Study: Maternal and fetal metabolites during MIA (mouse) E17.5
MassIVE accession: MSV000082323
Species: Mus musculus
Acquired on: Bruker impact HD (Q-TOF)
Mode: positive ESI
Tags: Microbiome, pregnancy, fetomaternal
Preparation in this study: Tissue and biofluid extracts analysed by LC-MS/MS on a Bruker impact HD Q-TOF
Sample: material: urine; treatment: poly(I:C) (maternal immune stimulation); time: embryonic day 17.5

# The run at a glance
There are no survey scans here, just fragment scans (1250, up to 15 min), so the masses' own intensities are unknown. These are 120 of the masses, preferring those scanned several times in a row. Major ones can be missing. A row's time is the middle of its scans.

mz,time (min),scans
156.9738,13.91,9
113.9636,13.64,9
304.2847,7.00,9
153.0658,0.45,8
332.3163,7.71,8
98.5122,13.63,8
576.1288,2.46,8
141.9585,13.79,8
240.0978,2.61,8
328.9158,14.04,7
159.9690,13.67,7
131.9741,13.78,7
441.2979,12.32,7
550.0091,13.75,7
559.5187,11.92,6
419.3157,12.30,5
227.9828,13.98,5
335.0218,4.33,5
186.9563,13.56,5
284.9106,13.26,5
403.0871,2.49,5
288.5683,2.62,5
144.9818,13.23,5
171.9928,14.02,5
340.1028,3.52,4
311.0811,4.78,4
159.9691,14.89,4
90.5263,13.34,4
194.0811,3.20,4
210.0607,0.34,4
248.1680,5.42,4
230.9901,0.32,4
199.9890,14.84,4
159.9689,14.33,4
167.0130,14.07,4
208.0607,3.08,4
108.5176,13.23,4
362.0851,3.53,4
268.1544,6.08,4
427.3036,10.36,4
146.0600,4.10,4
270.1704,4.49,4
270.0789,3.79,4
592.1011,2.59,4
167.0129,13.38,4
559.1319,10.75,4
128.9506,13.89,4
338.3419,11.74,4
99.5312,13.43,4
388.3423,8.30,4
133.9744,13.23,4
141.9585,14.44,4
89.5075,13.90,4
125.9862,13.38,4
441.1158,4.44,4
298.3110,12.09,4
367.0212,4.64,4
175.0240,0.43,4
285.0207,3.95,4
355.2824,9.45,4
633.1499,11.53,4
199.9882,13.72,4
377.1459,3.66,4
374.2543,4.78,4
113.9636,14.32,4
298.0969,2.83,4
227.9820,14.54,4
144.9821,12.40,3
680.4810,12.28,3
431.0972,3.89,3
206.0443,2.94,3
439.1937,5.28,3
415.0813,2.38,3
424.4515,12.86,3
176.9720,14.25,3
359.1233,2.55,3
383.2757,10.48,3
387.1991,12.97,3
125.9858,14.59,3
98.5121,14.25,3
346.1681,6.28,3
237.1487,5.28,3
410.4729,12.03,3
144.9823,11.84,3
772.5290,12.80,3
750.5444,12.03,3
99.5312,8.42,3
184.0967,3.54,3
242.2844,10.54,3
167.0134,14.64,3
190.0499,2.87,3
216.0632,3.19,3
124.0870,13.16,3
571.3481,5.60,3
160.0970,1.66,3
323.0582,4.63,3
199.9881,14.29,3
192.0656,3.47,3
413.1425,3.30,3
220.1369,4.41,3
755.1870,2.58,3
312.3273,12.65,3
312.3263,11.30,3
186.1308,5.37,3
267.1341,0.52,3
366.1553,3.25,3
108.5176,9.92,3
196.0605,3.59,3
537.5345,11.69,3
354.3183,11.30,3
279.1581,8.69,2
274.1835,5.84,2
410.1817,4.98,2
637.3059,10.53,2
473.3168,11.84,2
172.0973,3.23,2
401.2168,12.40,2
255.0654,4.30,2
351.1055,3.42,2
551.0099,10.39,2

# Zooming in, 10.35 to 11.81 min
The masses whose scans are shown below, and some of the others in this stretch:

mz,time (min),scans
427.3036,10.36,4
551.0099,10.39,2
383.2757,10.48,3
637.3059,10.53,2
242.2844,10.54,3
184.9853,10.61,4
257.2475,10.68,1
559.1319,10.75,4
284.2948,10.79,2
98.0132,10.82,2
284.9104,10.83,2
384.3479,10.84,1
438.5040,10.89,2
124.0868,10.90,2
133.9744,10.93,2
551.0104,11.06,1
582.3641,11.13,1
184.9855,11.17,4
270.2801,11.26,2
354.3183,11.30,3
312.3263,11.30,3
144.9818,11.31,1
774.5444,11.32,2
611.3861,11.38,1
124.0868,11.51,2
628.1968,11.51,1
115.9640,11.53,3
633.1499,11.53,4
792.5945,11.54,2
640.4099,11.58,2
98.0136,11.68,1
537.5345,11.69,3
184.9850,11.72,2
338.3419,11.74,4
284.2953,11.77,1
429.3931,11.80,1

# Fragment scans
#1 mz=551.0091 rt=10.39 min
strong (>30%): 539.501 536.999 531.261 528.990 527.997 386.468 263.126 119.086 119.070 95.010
Not annotated.

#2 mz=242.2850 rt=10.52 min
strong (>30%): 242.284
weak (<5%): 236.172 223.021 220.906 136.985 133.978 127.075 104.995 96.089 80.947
Ion formula probably C16H36N+. A better scan would help confirm this.

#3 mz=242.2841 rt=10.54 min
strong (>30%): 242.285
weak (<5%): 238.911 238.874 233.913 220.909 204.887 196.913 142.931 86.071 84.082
Ion formula probably C16H36N+.

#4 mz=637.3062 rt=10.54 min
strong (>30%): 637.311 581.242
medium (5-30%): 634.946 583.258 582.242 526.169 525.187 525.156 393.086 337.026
Losses from the precursor: C4H8 to 581.242. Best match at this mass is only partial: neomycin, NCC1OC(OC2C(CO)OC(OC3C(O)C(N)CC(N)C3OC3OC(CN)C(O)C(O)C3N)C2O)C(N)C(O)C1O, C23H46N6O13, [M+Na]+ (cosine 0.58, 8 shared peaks).

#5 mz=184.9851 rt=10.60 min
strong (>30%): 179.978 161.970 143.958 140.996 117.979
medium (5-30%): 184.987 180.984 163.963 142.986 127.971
Reads as inorganic or metal-containing ion.

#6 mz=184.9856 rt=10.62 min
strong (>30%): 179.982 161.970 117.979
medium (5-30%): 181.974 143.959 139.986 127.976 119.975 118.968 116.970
Reads as inorganic or metal-containing ion.

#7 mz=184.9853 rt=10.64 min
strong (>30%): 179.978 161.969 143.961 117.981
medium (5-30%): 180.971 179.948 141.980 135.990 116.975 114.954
Reads as inorganic or metal-containing ion.

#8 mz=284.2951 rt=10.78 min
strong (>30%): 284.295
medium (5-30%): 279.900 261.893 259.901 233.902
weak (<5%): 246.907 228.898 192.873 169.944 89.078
Ion formula probably C18H38NO+.

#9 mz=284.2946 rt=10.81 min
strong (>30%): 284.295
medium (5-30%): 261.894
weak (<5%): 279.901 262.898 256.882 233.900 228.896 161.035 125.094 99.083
Ion formula probably C18H38NO+.

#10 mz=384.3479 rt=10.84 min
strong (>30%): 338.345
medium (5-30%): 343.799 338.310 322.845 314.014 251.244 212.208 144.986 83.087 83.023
The ion is C23H46NO3+. Some main peaks are unassigned, so the spectrum may be mixed.

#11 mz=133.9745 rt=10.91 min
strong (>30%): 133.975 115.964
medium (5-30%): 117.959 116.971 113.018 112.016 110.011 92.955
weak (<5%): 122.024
Reads as inorganic or metal-containing ion.

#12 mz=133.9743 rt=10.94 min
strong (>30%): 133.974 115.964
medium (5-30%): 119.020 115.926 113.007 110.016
Reads as inorganic or metal-containing ion. A better scan would help confirm this.

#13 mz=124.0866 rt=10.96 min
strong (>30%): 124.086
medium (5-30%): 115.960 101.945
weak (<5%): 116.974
Ion formula probably C6H10N3+.

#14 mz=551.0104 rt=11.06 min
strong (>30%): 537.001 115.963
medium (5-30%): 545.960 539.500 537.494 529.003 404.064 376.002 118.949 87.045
Unknown.

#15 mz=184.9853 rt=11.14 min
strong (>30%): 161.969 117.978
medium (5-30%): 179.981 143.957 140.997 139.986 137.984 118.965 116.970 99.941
Reads as inorganic or metal-containing ion.

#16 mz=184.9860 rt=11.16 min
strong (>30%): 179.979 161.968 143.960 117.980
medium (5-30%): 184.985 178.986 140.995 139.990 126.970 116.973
Reads as inorganic or metal-containing ion.

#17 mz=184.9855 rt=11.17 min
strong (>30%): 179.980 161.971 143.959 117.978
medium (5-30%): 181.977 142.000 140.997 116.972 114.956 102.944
Reads as inorganic or metal-containing ion.

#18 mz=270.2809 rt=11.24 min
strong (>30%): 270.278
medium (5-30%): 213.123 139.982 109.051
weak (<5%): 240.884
Ion formula probably C17H36NO+. A better scan would help confirm this.

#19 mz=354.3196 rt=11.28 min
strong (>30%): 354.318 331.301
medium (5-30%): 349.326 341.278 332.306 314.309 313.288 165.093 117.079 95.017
Unknown.

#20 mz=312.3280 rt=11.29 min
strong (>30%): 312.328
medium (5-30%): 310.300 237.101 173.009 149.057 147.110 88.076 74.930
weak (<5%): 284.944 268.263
Ion formula probably C20H42NO+. A better scan would help confirm this.

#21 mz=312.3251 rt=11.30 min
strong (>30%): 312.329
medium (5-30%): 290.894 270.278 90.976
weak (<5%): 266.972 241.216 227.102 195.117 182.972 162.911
Ion formula probably C20H42NO+. A better scan would help confirm this.

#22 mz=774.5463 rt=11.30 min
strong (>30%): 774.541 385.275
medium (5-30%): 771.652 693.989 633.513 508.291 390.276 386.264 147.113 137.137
The ion is C45H77NO7P+. Likely class: Glycerophospholipids.
Peaks:
- m/z 385.275 C25H37O3+
- m/z 386.264 C17H41NO6P+
- m/z 774.541 C45H77NO7P+ (precursor)

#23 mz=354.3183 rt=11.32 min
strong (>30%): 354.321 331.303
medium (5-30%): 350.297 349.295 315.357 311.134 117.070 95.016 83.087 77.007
Not annotated.

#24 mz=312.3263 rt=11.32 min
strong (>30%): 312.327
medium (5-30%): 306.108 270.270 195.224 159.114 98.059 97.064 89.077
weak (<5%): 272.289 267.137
Ion formula probably C20H42NO+. A better scan would help confirm this.

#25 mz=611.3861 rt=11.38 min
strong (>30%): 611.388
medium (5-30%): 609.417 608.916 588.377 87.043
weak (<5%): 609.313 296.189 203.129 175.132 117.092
No annotation.

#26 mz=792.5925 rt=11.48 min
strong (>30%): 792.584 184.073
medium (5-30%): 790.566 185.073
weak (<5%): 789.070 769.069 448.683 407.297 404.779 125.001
ether phosphatidylcholine; PC O-38:6; C46H82NO7P; [M+H]+. Sum composition; the individual chains are not resolved.
Peaks:
- m/z 184.073 C5H15NO4P+
- m/z 792.584 C46H83NO7P+ (precursor)

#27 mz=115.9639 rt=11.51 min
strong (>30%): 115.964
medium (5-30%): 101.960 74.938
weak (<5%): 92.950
Reads as inorganic or metal-containing ion.

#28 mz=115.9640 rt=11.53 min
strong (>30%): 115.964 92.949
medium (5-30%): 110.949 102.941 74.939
Probably not a sample metabolite as such: nickel adduct ion, NiC2H4NO+.

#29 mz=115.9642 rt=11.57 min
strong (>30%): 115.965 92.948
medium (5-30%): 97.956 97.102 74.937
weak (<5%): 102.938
Reads as inorganic or metal-containing ion. A better scan would help confirm this.

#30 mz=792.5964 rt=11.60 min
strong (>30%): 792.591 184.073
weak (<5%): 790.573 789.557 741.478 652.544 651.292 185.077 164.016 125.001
Tentatively the lipid PC O-38:6 (C46H82NO7P, [M+H]+). A better scan would help confirm this.
Peaks:
- m/z 184.073 C5H15NO4P+
- m/z 792.591 C46H83NO7P+ (precursor)

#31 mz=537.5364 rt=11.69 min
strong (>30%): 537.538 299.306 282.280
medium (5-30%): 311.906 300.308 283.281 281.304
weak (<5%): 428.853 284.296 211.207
Ion formula probably C34H69N2O2+. Likely class: Fatty Acyls.
Chance of each structure for C34H68N2O2 [M+H]+:
- N-[2-(hexadecanoylamino)ethyl]hexadecanamide, CCCCCCCCCCCCCCCC(=O)NCCNC(=O)CCCCCCCCCCCCCCC, p=0.37
- 2-hexyl-N-[2-(2-hexyldecanoylamino)ethyl]decanamide, CCCCCCCCC(CCCCCC)C(=O)NCCNC(=O)C(CCCCCC)CCCCCCCC, p=0.03
- not listed, p=0.60
Peaks:
- m/z 211.207 C14H27O+
- m/z 282.280 C18H36NO+
- m/z 284.296 C18H38NO+
- m/z 299.306 C18H39N2O+
- m/z 537.538 C34H69N2O2+ (precursor)

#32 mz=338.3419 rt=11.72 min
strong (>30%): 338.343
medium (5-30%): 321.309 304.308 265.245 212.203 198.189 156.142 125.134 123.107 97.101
Ion formula probably C22H44NO+.

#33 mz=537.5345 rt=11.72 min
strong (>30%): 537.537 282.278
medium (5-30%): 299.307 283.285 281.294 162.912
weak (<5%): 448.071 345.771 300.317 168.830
Tentatively N-[2-(hexadecanoylamino)ethyl]hexadecanamide, CCCCCCCCCCCCCCCC(=O)NCCNC(=O)CCCCCCCCCCCCCCC or a related isomer (C34H68N2O2, [M+H]+). Likely class: Fatty Acyls. A better scan would help confirm this.
Peaks:
- m/z 281.294 C18H37N2+
- m/z 282.278 C18H36NO+
- m/z 299.307 C18H39N2O+
- m/z 537.537 C34H69N2O2+ (precursor)

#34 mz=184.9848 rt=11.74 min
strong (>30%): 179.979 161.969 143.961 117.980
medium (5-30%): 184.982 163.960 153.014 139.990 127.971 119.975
Reads as inorganic or metal-containing ion.

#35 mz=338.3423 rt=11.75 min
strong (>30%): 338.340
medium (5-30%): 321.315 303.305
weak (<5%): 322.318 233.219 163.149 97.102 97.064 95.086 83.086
Probably FA 22:1 amide, C22H43NO, as [M+H]+.
Peaks:
- m/z 83.086 C6H11+
- m/z 95.086 C7H11+
- m/z 97.064 C6H9O+
- m/z 97.102 C7H13+
- m/z 163.149 C12H19+
- m/z 303.305 C22H39+ (loss of H2O + NH3)
- m/z 321.315 C22H41O+ (loss of NH3)
- m/z 338.340 C22H44NO+ (precursor)

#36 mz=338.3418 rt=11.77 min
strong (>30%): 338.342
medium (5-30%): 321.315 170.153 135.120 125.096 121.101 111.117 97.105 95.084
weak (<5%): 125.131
Tentatively the lipid FA 22:1 amide (C22H43NO, [M+H]+).

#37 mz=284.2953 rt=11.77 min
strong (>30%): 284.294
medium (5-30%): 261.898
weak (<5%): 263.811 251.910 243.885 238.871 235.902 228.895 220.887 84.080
Ion formula probably C18H38NO+.

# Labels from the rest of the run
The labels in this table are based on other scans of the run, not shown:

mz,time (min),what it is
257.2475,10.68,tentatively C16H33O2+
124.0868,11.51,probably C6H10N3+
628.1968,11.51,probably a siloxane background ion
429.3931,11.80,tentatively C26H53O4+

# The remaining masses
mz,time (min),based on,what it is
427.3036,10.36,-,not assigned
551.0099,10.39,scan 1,not assigned
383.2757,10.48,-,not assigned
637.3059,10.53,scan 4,not assigned
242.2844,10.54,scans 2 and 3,tentatively C16H36N+
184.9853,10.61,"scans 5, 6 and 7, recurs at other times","probably an inorganic or metal-containing ion (perhaps background, or a peak's tail)"
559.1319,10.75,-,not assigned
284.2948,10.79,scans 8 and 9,tentatively C18H38NO+
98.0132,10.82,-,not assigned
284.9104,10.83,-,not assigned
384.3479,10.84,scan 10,probably C23H46NO3+ (the spectrum may be mixed)
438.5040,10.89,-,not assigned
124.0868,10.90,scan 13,tentatively C6H10N3+
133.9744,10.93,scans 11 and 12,probably an inorganic or metal-containing ion
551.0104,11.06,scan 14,not assigned
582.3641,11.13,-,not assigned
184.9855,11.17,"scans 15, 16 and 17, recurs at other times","probably an inorganic or metal-containing ion (perhaps background, or a peak's tail)"
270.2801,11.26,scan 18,tentatively C17H36NO+
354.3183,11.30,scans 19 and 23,not assigned
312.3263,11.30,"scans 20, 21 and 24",tentatively C20H42NO+
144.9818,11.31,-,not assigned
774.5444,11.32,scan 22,C45H77NO7P+
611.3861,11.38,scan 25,not assigned
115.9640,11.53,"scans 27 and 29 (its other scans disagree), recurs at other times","probably an inorganic or metal-containing ion (perhaps background, or a peak's tail)"
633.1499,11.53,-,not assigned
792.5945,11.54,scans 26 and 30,"PC O-38:6, C46H82NO7P [M+H]+"
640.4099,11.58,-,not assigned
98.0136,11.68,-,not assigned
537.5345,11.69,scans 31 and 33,"tentatively N-[2-(hexadecanoylamino)ethyl]hexadecanamide or an isomer, C34H68N2O2 [M+H]+, usually a lab contaminant"
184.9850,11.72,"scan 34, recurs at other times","probably an inorganic or metal-containing ion (perhaps background, or a peak's tail)"
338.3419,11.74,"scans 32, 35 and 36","likely FA 22:1 amide, C22H43NO [M+H]+, usually a lab contaminant"
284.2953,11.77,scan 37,tentatively C18H38NO+